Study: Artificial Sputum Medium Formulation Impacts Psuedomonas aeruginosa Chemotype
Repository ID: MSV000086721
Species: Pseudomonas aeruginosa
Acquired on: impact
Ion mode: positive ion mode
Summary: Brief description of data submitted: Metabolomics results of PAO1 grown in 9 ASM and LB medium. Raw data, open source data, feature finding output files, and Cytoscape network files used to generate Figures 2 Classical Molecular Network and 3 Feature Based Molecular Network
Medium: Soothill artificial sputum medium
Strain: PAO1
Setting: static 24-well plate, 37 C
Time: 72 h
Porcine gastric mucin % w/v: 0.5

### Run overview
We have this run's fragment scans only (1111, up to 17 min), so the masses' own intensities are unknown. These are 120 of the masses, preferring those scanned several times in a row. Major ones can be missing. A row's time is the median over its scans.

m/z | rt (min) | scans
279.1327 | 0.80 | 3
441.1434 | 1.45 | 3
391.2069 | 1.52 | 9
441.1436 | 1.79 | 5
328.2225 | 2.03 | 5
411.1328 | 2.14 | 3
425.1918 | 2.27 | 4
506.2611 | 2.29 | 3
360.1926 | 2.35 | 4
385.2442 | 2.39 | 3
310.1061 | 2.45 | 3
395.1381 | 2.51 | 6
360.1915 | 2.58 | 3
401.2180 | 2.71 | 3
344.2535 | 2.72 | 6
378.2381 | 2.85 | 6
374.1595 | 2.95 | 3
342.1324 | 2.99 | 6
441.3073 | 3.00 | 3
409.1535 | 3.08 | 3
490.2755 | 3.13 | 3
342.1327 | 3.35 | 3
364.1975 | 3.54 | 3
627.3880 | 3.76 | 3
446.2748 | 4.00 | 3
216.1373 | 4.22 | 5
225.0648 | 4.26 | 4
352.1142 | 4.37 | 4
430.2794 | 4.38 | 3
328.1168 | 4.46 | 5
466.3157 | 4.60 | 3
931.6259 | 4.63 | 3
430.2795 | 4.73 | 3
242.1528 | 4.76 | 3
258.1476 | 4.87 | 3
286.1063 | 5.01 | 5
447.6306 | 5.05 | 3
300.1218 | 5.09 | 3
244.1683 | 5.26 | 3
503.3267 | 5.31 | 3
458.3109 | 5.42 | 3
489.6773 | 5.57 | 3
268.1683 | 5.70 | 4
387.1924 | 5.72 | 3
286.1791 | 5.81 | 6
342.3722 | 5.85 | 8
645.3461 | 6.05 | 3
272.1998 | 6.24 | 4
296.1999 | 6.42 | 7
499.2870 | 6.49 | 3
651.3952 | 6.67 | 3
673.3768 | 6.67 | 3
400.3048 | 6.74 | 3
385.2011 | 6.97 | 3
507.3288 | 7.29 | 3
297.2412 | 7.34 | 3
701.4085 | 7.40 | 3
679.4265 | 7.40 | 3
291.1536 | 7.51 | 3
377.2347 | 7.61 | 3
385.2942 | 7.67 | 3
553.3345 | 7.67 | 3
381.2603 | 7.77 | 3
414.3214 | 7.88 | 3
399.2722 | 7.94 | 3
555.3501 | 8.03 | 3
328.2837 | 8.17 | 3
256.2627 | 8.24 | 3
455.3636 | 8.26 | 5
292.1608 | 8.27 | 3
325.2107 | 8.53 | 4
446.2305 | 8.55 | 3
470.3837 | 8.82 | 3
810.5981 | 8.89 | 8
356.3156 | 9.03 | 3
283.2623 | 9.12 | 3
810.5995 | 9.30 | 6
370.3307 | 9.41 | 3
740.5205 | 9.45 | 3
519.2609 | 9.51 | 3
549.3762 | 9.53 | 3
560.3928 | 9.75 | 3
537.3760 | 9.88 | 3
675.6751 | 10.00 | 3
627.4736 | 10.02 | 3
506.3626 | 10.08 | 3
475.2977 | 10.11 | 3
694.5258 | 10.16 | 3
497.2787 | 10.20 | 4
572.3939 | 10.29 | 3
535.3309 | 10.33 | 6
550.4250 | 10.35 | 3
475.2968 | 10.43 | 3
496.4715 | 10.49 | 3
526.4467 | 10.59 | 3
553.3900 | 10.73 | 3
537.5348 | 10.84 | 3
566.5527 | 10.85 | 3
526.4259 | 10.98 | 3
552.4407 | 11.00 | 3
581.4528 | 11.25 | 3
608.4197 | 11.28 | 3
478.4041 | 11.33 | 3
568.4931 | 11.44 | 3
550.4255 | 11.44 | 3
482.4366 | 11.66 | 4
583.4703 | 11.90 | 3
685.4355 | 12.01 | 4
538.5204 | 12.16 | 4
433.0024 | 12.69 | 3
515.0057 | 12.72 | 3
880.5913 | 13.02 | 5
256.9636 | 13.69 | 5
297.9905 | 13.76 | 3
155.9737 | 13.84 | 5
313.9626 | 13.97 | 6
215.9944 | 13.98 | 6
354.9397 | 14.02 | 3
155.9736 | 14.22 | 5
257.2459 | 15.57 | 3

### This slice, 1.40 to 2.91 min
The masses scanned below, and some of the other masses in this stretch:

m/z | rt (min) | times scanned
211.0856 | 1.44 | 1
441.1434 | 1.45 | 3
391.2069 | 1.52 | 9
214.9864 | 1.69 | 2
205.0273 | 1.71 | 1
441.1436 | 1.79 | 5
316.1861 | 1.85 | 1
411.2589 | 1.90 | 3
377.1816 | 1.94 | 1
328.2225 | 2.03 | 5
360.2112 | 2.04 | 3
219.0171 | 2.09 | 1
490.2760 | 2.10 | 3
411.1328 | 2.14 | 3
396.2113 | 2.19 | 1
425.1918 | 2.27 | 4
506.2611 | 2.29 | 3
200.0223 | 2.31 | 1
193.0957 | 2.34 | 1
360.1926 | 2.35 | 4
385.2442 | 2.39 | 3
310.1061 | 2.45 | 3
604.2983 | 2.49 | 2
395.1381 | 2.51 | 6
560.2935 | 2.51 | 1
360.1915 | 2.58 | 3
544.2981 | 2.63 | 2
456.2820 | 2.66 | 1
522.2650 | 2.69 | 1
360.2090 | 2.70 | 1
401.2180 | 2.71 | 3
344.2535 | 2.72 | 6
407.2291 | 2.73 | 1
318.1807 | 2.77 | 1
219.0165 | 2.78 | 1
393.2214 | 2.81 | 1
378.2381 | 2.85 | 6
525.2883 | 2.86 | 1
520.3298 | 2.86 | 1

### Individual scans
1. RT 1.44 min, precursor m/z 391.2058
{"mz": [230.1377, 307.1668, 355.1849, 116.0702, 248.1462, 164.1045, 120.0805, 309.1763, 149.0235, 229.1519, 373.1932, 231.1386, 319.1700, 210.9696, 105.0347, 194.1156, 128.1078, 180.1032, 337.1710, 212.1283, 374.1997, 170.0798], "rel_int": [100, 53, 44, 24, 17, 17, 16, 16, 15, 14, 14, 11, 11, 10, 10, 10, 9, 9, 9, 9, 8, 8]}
C17H31N2O8+; most likely C17H30N2O8 as [M+H]+. No structure assigned. Likely class: Carboxylic acids and derivatives.
Fragment ions: 373.1932: C17H29N2O7+ loss of H2O; 355.1849: C17H27N2O6+ loss of 2 H2O; 248.1462: C11H22NO5+ loss of C6H9NO3; 230.1377: C11H20NO4+ loss of C6H11NO4; 229.1519: C11H21N2O3+ loss of C6H10O5; 212.1283: C11H18NO3+ loss of C6H13NO5; 194.1156: C11H16NO2+ loss of C6H15NO6; 170.0798: C8H12NO3+; 149.0235: C8H5O3+; 120.0805: C8H10N+; 116.0702: C5H10NO2+
Structure candidates for C17H30N2O8 [M+H]+, most likely first: CC(C)CC(NCC(=O)C(O)C(O)C(O)CO)C(=O)N1CCCC1C(=O)O (in silico) (0.17); CCC(C)C(NCC(=O)C(O)C(O)C(O)CO)C(=O)N1CCCC1C(=O)O (in silico) (0.03); other (0.80)

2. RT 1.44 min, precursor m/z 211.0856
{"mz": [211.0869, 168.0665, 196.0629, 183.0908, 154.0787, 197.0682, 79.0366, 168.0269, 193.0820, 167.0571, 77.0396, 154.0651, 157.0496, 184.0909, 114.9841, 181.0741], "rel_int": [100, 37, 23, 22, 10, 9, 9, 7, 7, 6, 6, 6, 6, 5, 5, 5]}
C13H11N2O+; most likely C13H10N2O as [M+H]+. No structure assigned. This scan alone may not settle the call.
Fragment ions: 211.0869: C13H11N2O+ (precursor); 183.0908: C12H11N2+ loss of CO; 181.0741: C12H9N2+ loss of CH2O; 154.0651: C11H8N+ loss of C2H3NO
Structure candidates, most likely first: Pyocyanin, C[n+]1c2ccccc2nc2c([O-])cccc21 as [M+H]+ (0.30); C[n+]1c2ccccc2nc2cc(O)ccc21 as [M]+ (0.03); other (0.67)

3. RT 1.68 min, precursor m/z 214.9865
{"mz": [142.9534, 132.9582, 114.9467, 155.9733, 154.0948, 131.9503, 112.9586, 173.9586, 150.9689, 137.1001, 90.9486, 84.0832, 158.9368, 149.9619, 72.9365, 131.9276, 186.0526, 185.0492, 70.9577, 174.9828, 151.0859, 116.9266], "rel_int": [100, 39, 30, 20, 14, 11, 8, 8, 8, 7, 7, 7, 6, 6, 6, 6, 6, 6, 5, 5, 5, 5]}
Likely inorganic or metal-containing ion.

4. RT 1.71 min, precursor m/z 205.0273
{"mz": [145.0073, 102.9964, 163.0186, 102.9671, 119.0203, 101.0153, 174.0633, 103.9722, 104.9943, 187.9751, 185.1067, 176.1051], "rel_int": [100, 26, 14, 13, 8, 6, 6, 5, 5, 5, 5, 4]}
Tentative composition C14H5O2+. May be an in-source fragment.

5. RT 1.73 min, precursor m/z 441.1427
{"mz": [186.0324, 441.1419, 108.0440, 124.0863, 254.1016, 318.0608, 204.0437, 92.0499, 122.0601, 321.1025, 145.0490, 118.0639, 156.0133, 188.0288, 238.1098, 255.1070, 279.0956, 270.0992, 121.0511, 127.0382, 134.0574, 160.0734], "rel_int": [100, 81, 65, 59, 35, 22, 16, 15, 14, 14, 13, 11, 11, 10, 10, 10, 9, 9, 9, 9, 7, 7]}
Likely Cc1cc(C)nc(NS(=O)(=O)c2ccc(NC3OC(CO)C(O)C(O)C3O)cc2)n1 (C18H24N4O7S, [M+H]+). Likely class: Benzene and substituted derivatives.
Fragment ions: 441.1419: C18H25N4O7S+ (precursor); 321.1025: C14H17N4O3S+ loss of C4H8O4; 270.0992: C9H20NO6S+ loss of C9H5N3O; 254.1016: C12H16NO5+ (piece *c1ccc(NC2OC(CO)C(O)C(O)C2O)cc1); 238.1098: C9H20NO4S+; 188.0288: C5H6N3O5+; 156.0133: C2H6NO7+; 127.0382: C6H7O3+; 124.0863: C6H10N3+ (piece *Nc1nc(C)cc(C)n1); 122.0601: C7H8NO+; 121.0511: C5H5N4+; 118.0639: C8H8N+; 108.0440: C6H6NO+; 92.0499: C6H6N+
Structure candidates for C18H24N4O7S [M+H]+, most likely first: Cc1cc(C)nc(NS(=O)(=O)c2ccc(NC3OC(CO)C(O)C(O)C3O)cc2)n1 (0.76); other (0.24)

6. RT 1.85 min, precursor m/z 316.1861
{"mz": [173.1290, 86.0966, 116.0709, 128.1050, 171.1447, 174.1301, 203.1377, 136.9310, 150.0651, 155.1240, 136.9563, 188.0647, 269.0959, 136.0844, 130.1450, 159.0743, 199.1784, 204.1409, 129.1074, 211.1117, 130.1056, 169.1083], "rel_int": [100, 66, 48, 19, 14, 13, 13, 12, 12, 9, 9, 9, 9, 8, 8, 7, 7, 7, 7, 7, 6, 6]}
Tentative composition C14H26N3O5+.
Fragment ions: 203.1377: C9H19N2O3+ loss of C5H7NO2; 199.1784: C11H23N2O+ loss of C3H3NO4; 188.0647: C6H10N3O4+ loss of C8H16O; 159.0743: C6H11N2O3+ loss of C8H15NO2; 150.0651: C7H8N3O+; 128.1050: C7H14NO+ loss of C7H12N2O4; 116.0709: C5H10NO2+; 86.0966: C5H12N+
Structure candidates for C14H25N3O5 [M+H]+, most likely first: Leu-Ser-Pro, CC(C)CC(N)C(=O)NC(CO)C(=O)N1CCCC1C(=O)O (0.19); Ser-Ile-Pro, CCC(C)C(NC(=O)C(N)CO)C(=O)N1CCCC1C(=O)O (0.09); Ser-Leu-Pro, CC(C)CC(NC(=O)C(N)CO)C(=O)N1CCCC1C(=O)O (0.09); Ile-Ser-Pro, CCC(C)C(N)C(=O)NC(CO)C(=O)N1CCCC1C(=O)O (0.06); Thr-Val-Pro, CC(C)C(NC(=O)C(N)C(C)O)C(=O)N1CCCC1C(=O)O (0.05); other (0.52)

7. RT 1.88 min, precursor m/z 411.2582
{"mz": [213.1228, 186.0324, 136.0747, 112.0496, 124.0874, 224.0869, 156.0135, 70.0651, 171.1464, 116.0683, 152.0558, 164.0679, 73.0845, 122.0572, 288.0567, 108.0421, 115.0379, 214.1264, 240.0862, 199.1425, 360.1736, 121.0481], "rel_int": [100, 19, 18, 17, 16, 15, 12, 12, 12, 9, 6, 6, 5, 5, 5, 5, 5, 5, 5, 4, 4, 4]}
Tentatively CC(C)C(N)C(=O)NC(C(=O)N1CCCC1C(=O)N1CCCC1C(=O)O)C(C)C or a related isomer (C20H34N4O5, [M+H]+). Likely class: Polypeptides.
Fragment ions: 240.0862: C11H14NO5+ loss of C9H21N3; 213.1228: C10H17N2O3+ loss of C10H18N2O2; 199.1425: C10H19N2O2+; 152.0558: C4H10NO5+; 136.0747: C8H10NO+; 121.0481: C4H9O4+; 115.0379: C5H7O3+; 112.0496: C4H6N3O+; 70.0651: C4H8N+

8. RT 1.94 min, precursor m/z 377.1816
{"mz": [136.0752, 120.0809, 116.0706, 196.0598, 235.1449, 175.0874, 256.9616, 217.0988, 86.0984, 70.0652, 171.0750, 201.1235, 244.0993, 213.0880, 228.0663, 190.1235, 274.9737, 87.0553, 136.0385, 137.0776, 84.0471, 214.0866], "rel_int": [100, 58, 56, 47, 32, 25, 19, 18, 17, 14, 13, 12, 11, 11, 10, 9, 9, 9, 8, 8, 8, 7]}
Tentatively Phe-Asn-Pro, NC(=O)CC(NC(=O)C(N)Cc1ccccc1)C(=O)N1CCCC1C(=O)O or a related isomer (C18H24N4O5, [M+H]+). Likely class: Carboxylic acids and derivatives. This scan alone may not settle the call.
Fragment ions: 214.0866: C13H12NO2+ loss of C5H13N3O3; 201.1235: C9H17N2O3+ loss of C9H8N2O2; 196.0598: C9H10NO4+ loss of C9H15N3O; 171.0750: C7H11N2O3+; 136.0752: C8H10NO+; 136.0385: C7H6NO2+; 120.0809: C8H10N+; 116.0706: C5H10NO2+; 87.0553: C3H7N2O+; 70.0652: C4H8N+

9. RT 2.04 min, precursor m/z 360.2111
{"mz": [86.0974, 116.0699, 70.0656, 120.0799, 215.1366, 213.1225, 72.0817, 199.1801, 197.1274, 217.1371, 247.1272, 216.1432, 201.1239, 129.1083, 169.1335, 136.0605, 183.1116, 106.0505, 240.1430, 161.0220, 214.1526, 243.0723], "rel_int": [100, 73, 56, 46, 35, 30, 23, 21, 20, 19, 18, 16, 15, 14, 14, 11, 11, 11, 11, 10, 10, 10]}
C16H30N3O6+; most likely C16H29N3O6 as [M+H]+. No structure assigned.
Fragment ions: 247.1272: C10H19N2O5+ loss of C6H11NO; 240.1430: C9H22NO6+ loss of C7H8N2; 215.1366: C10H19N2O3+ loss of C6H11NO3; 214.1526: C10H20N3O2+ loss of C6H10O4; 213.1225: C10H17N2O3+ loss of C6H13NO3; 201.1239: C9H17N2O3+ loss of C7H13NO3; 199.1801: C11H23N2O+ loss of C5H7NO5; 197.1274: C10H17N2O2+ loss of C6H13NO4; 183.1116: C9H15N2O2+ loss of C7H15NO4; 169.1335: C9H17N2O+ loss of C7H13NO5; 161.0220: C9H5O3+; 136.0605: C4H10NO4+; 120.0799: C8H10N+; 116.0699: C5H10NO2+; 106.0505: C3H8NO3+; 72.0817: C4H10N+; 70.0656: C4H8N+

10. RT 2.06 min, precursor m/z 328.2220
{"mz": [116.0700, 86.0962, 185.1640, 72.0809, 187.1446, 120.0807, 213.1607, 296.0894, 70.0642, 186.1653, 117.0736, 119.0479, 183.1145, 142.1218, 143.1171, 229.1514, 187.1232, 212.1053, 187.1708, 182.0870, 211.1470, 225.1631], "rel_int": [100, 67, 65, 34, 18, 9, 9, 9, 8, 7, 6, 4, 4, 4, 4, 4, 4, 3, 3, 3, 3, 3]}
C16H30N3O4+; most likely C16H29N3O4 as [M+H]+. No structure assigned. Likely class: Carboxylic acids and derivatives.
Fragment ions: 187.1446: C9H19N2O2+ loss of C7H11NO2; 185.1640: C10H21N2O+ loss of C6H9NO3; 183.1145: C14H15+; 142.1218: C8H16NO+ loss of C8H14N2O3; 120.0807: C8H10N+; 119.0479: C8H7O+; 116.0700: C5H10NO2+; 86.0962: C5H12N+; 72.0809: C4H10N+; 70.0642: C4H8N+
Structure candidates for C16H29N3O4 [M+H]+, most likely first: Ile-Val-Pro, CCC(C)C(N)C(=O)NC(C(=O)N1CCCC1C(=O)O)C(C)C (0.10); Val-Ile-Pro, CCC(C)C(NC(=O)C(N)C(C)C)C(=O)N1CCCC1C(=O)O (0.08); Leu-Val-Pro, CC(C)CC(N)C(=O)NC(C(=O)N1CCCC1C(=O)O)C(C)C (0.06); Val-Leu-Pro, CC(C)CC(NC(=O)C(N)C(C)C)C(=O)N1CCCC1C(=O)O (0.04); other (0.72)

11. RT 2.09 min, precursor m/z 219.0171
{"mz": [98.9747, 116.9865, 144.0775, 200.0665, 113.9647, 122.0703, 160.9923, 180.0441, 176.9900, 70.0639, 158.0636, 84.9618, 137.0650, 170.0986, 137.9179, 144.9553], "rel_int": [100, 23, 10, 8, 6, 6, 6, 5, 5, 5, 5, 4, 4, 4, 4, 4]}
Likely inorganic or metal-containing ion.

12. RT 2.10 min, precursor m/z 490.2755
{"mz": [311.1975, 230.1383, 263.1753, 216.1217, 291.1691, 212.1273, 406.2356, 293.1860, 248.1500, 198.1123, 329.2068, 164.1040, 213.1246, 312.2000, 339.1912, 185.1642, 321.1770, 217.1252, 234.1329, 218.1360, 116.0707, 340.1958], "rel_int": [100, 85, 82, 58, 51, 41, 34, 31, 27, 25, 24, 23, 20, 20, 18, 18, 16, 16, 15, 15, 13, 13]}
C22H40N3O9+; most likely C22H39N3O9 as [M+H]+. No structure assigned. Likely class: Carboxylic acids and derivatives.
Fragment ions: 340.1958: C14H30NO8+ loss of C8H10N2O; 339.1912: C17H27N2O5+ loss of C5H13NO4; 263.1753: C15H23N2O2+; 234.1329: C10H20NO5+; 230.1383: C11H20NO4+; 218.1360: C10H20NO4+; 216.1217: C10H18NO4+; 212.1273: C11H18NO3+; 198.1123: C10H16NO3+; 185.1642: C10H21N2O+; 116.0707: C5H10NO2+

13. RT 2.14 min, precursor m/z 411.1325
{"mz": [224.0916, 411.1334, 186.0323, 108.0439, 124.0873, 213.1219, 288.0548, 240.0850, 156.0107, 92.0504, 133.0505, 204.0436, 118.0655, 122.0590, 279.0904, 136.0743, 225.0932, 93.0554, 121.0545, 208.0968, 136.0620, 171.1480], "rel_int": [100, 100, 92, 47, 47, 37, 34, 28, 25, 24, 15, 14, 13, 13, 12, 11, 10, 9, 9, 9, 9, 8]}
C17H23N4O6S+; most likely C17H22N4O6S as [M+H]+. No structure assigned.
Fragment ions: 411.1334: C17H23N4O6S+ (precursor); 279.0904: C12H15N4O2S+ loss of C5H8O4; 240.0850: C11H14NO5+ loss of C6H9N3OS; 224.0916: C11H14NO4+ loss of C6H9N3O2S; 213.1219: C10H17N2O3+ loss of C7H6N2O3S; 208.0968: C11H14NO3+; 171.1480: C9H19N2O+; 156.0107: C6H6NO2S+; 136.0743: C8H10NO+; 133.0505: C6H5N4+; 122.0590: C7H8NO+; 118.0655: C8H8N+; 108.0439: C6H6NO+
Structure candidates for C17H22N4O6S [M+H]+, most likely first: Cc1cc(C)nc(NS(=O)(=O)c2ccc(NC3OCC(O)C(O)C3O)cc2)n1 (in silico) (0.17); other (0.83)

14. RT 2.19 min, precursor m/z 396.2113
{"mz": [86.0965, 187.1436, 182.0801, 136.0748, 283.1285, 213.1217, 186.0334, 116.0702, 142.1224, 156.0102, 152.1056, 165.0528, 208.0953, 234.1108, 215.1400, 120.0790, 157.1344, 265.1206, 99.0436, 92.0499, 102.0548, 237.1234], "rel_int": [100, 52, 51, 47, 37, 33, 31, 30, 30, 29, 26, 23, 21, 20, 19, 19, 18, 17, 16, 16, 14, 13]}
Tentatively Thr-Leu-Tyr, CC(C)CC(NC(=O)C(N)C(C)O)C(=O)NC(Cc1ccc(O)cc1)C(=O)O or a related isomer (C19H29N3O6, [M+H]+). Likely class: Polypeptides.
Fragment ions: 283.1285: C13H19N2O5+ loss of C6H11NO; 265.1206: C18H17O2+; 237.1234: C12H17N2O3+ loss of C7H13NO3; 234.1108: C13H16NO3+ loss of C6H14N2O3; 213.1217: C10H17N2O3+ loss of C9H13NO3; 208.0953: C11H14NO3+ loss of C8H16N2O3; 187.1436: C9H19N2O2+; 182.0801: C9H12NO3+; 165.0528: C9H9O3+; 152.1056: C9H14NO+; 142.1224: C8H16NO+; 136.0748: C8H10NO+; 120.0790: C8H10N+; 116.0702: C5H10NO2+; 102.0548: C4H8NO2+; 99.0436: C5H7O2+; 92.0499: C6H6N+; 86.0965: C5H12N+

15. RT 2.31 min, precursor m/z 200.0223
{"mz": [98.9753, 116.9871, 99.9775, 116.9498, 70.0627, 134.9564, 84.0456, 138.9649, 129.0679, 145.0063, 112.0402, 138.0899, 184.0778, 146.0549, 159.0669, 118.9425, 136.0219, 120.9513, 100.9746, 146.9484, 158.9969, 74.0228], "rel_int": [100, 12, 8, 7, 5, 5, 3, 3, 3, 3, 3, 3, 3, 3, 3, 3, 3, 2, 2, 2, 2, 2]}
Reads as calcium adduct ion (CaC6H10NO4+).

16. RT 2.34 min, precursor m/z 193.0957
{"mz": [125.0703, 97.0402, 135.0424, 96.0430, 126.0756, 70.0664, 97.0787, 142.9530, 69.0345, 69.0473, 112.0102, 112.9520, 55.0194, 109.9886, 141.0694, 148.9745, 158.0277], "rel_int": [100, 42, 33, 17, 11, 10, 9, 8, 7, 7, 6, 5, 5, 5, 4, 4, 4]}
C10H13N2O2+; most likely C10H12N2O2 as [M+H]+. No structure assigned. This scan alone may not settle the call.
Fragment ions: 135.0424: C8H7O2+ loss of C2H6N2; 125.0703: C6H9N2O+ loss of C4H4O; 97.0402: C4H5N2O+ loss of C6H8O; 96.0430: C5H6NO+ loss of C5H7NO; 69.0345: C4H5O+ loss of C6H8N2O

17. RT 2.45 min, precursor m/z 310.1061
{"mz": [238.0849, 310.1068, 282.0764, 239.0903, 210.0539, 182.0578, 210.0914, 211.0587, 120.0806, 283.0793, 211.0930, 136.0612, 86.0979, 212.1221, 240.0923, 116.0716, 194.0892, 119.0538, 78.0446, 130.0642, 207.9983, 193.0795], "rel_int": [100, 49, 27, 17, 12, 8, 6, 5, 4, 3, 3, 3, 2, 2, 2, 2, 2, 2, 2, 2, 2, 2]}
Tentative composition C18H16NO4+.
Fragment ions: 310.1068: C18H16NO4+ (precursor); 282.0764: C16H12NO4+ loss of C2H4; 238.0849: C15H12NO2+ loss of C3H4O2; 210.0914: C14H12NO+ loss of C4H4O3; 210.0539: C13H8NO2+ loss of C5H8O2; 182.0578: C12H8NO+ loss of C6H8O3; 120.0806: C8H10N+ loss of C10H6O4

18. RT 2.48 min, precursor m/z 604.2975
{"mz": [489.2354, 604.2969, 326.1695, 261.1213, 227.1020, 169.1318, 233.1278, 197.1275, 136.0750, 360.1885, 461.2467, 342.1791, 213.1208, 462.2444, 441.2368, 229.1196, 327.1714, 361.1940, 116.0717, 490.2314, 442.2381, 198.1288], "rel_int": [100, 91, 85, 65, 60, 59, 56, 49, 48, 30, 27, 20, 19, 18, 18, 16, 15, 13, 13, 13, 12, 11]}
Likely beta-casochemotide-1, CC(C)C(NC(=O)C1CCCN1C(=O)C(N)Cc1ccc(O)cc1)C(=O)NC(CCC(=O)O)C(=O)N1CCCC1C(=O)O or a close isomer (C29H41N5O9, [M+H]+). Likely class: Polypeptides.
Fragment ions: 604.2969: C29H42N5O9+ (precursor); 490.2314: C28H32N3O5+; 461.2467: C21H37N2O9+ loss of C8H5N3; 442.2381: C22H36NO8+ loss of C7H6N4O; 441.2368: C25H33N2O5+ loss of C4H9N3O4; 342.1791: C19H24N3O3+; 326.1695: C15H24N3O5+; 261.1213: C14H17N2O3+; 233.1278: C13H17N2O2+; 227.1020: C10H15N2O4+; 197.1275: C10H17N2O2+; 169.1318: C9H17N2O+; 136.0750: C8H10NO+

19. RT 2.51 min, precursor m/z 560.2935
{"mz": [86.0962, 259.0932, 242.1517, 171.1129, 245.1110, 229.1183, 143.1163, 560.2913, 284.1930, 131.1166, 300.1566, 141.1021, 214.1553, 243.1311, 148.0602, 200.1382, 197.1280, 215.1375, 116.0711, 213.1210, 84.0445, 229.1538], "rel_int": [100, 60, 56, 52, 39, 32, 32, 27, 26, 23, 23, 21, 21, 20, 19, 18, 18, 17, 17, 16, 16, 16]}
Tentative composition C24H42N5O10+.
Fragment ions: 560.2913: C24H42N5O10+ (precursor); 300.1566: C18H22NO3+; 245.1110: C10H17N2O5+; 242.1517: C16H20NO+; 229.1538: C11H21N2O3+; 229.1183: C10H17N2O4+; 215.1375: C10H19N2O3+; 200.1382: C9H18N3O2+; 197.1280: C10H17N2O2+; 171.1129: C8H15N2O2+; 143.1163: C7H15N2O+; 141.1021: C7H13N2O+; 131.1166: C6H15N2O+; 116.0711: C5H10NO2+; 86.0962: C5H12N+; 84.0445: C4H6NO+

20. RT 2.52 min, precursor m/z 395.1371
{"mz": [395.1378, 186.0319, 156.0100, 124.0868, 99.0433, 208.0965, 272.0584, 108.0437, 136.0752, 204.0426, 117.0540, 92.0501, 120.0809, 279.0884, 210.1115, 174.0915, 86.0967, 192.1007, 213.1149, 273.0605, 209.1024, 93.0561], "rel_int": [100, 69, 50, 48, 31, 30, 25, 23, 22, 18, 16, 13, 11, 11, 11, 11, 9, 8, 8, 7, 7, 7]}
Tentative composition C17H23N4O5S+.
Fragment ions: 395.1378: C17H23N4O5S+ (precursor); 272.0584: C11H14NO5S+ loss of C6H9N3; 213.1149: C9H17N4S+ loss of C8H6O5; 210.1115: C11H16NO3+ loss of C6H7N3O2S; 208.0965: C11H14NO3+ loss of C6H9N3O2S; 192.1007: C11H14NO2+; 174.0915: C11H12NO+; 156.0100: C6H6NO2S+; 136.0752: C8H10NO+; 124.0868: C6H10N3+; 120.0809: C8H10N+; 117.0540: C5H9O3+; 108.0437: C6H6NO+; 99.0433: C5H7O2+; 92.0501: C6H6N+; 86.0967: C5H12N+

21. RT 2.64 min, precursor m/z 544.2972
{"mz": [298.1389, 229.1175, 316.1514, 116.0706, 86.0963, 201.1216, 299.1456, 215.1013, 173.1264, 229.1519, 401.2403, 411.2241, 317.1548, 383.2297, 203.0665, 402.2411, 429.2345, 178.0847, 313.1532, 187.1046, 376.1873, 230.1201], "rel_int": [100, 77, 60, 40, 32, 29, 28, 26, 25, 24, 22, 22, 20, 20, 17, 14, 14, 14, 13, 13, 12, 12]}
C24H42N5O9+; most likely C24H41N5O9 as [M+H]+. No structure assigned. Likely class: Polypeptides.
Fragment ions: 402.2411: C15H36N3O9+ loss of C9H6N2; 298.1389: C13H20N3O5+; 229.1175: C10H17N2O4+; 215.1013: C9H15N2O4+; 203.0665: C7H11N2O5+; 201.1216: C9H17N2O3+; 178.0847: C10H12NO2+; 116.0706: C5H10NO2+; 86.0963: C5H12N+
Structure candidates for C24H41N5O9 [M+H]+, most likely first: CCC(C)C(NC(=O)C(CC(=O)O)NC(=O)C(CO)NC(=O)C(N)CC(C)C)C(=O)N1CCCC1C(=O)O (in silico) (0.08); CCC(C)C(NC(=O)C(N)CC(=O)O)C(=O)NC(CO)C(=O)NC(C(=O)N1CCCC1C(=O)O)C(C)CC (in silico) (0.03); other (0.89)

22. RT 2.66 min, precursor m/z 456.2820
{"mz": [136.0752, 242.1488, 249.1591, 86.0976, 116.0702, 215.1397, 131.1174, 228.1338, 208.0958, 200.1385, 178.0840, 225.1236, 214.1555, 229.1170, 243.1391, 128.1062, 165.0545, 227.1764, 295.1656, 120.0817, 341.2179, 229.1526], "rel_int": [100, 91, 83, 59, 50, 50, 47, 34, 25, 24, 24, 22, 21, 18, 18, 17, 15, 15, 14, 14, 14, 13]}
C21H38N5O6+; most likely C21H37N5O6 as [M+H]+. No structure assigned.
Fragment ions: 341.2179: C16H29N4O4+ loss of C5H9NO2; 249.1591: C14H21N2O2+; 242.1488: C11H20N3O3+; 229.1526: C11H21N2O3+; 229.1170: C10H17N2O4+; 228.1338: C10H18N3O3+; 227.1764: C17H23+; 225.1236: C11H17N2O3+; 208.0958: C11H14NO3+; 200.1385: C9H18N3O2+; 165.0545: C9H9O3+; 136.0752: C8H10NO+; 131.1174: C6H15N2O+; 128.1062: C7H14NO+; 116.0702: C5H10NO2+

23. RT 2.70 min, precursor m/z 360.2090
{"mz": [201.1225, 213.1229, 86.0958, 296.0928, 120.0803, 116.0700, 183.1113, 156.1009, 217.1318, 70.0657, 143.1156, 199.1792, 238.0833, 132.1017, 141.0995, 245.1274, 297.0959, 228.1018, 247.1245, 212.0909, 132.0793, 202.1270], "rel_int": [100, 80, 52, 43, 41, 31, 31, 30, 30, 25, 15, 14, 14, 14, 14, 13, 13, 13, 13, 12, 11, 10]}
C16H30N3O6+; most likely C16H29N3O6 as [M+H]+. No structure assigned. This scan alone may not settle the call.
Fragment ions: 245.1274: C14H17N2O2+; 228.1018: C14H14NO2+; 217.1318: C13H17N2O+; 213.1229: C10H17N2O3+ loss of C6H13NO3; 212.0909: C10H14NO4+ loss of C6H16N2O2; 201.1225: C9H17N2O3+ loss of C7H13NO3; 199.1792: C11H23N2O+ loss of C5H7NO5; 183.1113: C9H15N2O2+ loss of C7H15NO4; 156.1009: C8H14NO2+; 132.1017: C6H14NO2+; 132.0793: C9H10N+; 120.0803: C8H10N+; 116.0700: C5H10NO2+; 86.0958: C5H12N+; 70.0657: C4H8N+
Structure candidates for C16H29N3O6 [M+H]+, most likely first: Glu-Val-Leu, CC(C)CC(NC(=O)C(NC(=O)C(N)CCC(=O)O)C(C)C)C(=O)O (0.09); Glu-Leu-Val, CC(C)CC(NC(=O)C(N)CCC(=O)O)C(=O)NC(C(=O)O)C(C)C (0.07); Glu-Val-Ile, CCC(C)C(NC(=O)C(NC(=O)C(N)CCC(=O)O)C(C)C)C(=O)O (0.03); Glu-Ile-Val, CCC(C)C(NC(=O)C(N)CCC(=O)O)C(=O)NC(C(=O)O)C(C)C (0.03); other (0.78)

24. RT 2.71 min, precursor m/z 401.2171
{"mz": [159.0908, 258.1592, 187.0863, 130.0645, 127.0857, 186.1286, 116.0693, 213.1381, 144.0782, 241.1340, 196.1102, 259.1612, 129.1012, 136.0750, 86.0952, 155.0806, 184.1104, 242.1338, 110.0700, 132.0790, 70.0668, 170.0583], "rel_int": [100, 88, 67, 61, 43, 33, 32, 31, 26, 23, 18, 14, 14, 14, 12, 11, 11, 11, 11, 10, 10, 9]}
Likely CC(C)C(NC(=O)C(N)Cc1c[nH]c2ccccc12)C(=O)N1CCCC1C(=O)O or a close isomer (C21H28N4O4, [M+H]+). Likely class: Carboxylic acids and derivatives.
Fragment ions: 258.1592: C15H20N3O+ loss of C6H9NO3; 241.1340: C15H17N2O+ loss of C6H12N2O3; 213.1381: C14H17N2+ loss of C7H12N2O4; 196.1102: C14H14N+; 187.0863: C11H11N2O+; 184.1104: C13H14N+; 170.0583: C11H8NO+; 159.0908: C10H11N2+; 155.0806: C7H11N2O2+; 136.0750: C8H10NO+; 132.0790: C9H10N+; 130.0645: C9H8N+; 129.1012: C6H13N2O+; 127.0857: C6H11N2O+; 116.0693: C5H10NO2+; 110.0700: C5H8N3+; 86.0952: C5H12N+

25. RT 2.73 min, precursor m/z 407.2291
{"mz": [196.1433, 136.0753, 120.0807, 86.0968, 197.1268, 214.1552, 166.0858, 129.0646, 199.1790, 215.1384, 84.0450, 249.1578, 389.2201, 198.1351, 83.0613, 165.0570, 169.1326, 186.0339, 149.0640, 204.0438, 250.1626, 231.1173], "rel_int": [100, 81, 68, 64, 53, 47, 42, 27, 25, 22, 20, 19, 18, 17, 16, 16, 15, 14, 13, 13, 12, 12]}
Tentatively Gln-Leu-Phe, CC(C)CC(NC(=O)C(N)CCC(N)=O)C(=O)NC(Cc1ccccc1)C(=O)O or a related isomer (C20H30N4O5, [M+H]+). Likely class: Polypeptides.
Fragment ions: 250.1626: C11H24NO5+ loss of C9H7N3; 249.1578: C14H21N2O2+ loss of C6H10N2O3; 231.1173: C18H15+; 215.1384: C10H19N2O3+ loss of C10H12N2O2; 199.1790: C11H23N2O+; 197.1268: C10H17N2O2+; 196.1433: C10H18N3O+; 169.1326: C9H17N2O+; 166.0858: C9H12NO2+; 136.0753: C8H10NO+; 129.0646: C5H9N2O2+; 120.0807: C8H10N+; 86.0968: C5H12N+; 84.0450: C4H6NO+
Structure candidates for C20H30N4O5 [M+H]+, most likely first: Gln-Leu-Phe, CC(C)CC(NC(=O)C(N)CCC(N)=O)C(=O)NC(Cc1ccccc1)C(=O)O (0.23); Gln-Ile-Phe, CCC(C)C(NC(=O)C(N)CCC(N)=O)C(=O)NC(Cc1ccccc1)C(=O)O (0.11); other (0.66)

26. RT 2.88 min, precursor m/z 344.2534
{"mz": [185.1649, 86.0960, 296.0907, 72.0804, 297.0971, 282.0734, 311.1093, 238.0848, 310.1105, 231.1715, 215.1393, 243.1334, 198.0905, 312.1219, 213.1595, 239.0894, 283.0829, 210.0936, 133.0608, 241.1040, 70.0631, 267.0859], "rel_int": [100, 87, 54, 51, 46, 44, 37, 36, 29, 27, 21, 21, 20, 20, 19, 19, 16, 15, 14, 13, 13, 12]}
Tentative composition C17H34N3O4+.

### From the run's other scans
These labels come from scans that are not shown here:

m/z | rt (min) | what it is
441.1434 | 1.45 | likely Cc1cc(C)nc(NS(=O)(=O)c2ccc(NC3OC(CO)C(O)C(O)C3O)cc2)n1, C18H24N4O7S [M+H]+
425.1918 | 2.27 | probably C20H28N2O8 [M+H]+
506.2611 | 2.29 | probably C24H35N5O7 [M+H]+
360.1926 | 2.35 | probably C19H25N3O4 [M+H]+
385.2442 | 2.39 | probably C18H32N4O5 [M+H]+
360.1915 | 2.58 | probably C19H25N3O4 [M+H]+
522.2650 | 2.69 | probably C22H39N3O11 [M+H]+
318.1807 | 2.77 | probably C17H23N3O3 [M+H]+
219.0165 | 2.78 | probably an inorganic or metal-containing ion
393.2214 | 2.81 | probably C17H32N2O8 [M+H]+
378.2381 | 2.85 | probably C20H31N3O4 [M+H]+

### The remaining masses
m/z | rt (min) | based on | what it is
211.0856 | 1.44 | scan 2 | probably C13H10N2O [M+H]+
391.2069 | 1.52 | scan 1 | probably C17H30N2O8 [M+H]+
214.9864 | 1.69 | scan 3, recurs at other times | probably an inorganic or metal-containing ion (perhaps background, or a peak's tail)
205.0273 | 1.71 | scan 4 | tentatively C14H5O2+
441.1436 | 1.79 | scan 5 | likely Cc1cc(C)nc(NS(=O)(=O)c2ccc(NC3OC(CO)C(O)C(O)C3O)cc2)n1, C18H24N4O7S [M+H]+
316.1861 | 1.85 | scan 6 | tentatively C14H26N3O5+
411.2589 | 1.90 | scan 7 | tentatively CC(C)C(N)C(=O)NC(C(=O)N1CCCC1C(=O)N1CCCC1C(=O)O)C(C)C or an isomer, C20H34N4O5 [M+H]+
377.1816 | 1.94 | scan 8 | tentatively Phe-Asn-Pro or an isomer, C18H24N4O5 [M+H]+
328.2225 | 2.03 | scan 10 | probably C16H29N3O4 [M+H]+
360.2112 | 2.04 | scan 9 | probably C16H29N3O6 [M+H]+
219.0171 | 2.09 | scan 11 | probably an inorganic or metal-containing ion
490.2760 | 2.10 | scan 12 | probably C22H39N3O9 [M+H]+
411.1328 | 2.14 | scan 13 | probably C17H22N4O6S [M+H]+
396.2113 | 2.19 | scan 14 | tentatively Thr-Leu-Tyr or an isomer, C19H29N3O6 [M+H]+
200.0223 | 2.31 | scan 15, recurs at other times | probably a calcium adduct ion (perhaps background, or a peak's tail)
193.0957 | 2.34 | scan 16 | probably C10H12N2O2 [M+H]+
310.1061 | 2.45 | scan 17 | tentatively C18H16NO4+
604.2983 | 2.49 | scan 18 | likely beta-casochemotide-1 or an isomer, C29H41N5O9 [M+H]+
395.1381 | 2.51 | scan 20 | tentatively C17H23N4O5S+
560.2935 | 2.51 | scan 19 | tentatively C24H42N5O10+
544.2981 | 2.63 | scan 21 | probably C24H41N5O9 [M+H]+
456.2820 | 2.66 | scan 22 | probably C21H37N5O6 [M+H]+
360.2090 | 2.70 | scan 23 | probably C16H29N3O6 [M+H]+
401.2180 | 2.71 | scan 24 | likely CC(C)C(NC(=O)C(N)Cc1c[nH]c2ccccc12)C(=O)N1CCCC1C(=O)O or an isomer, C21H28N4O4 [M+H]+
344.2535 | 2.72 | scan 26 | tentatively C17H34N3O4+
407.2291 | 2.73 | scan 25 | tentatively Gln-Leu-Phe or an isomer, C20H30N4O5 [M+H]+
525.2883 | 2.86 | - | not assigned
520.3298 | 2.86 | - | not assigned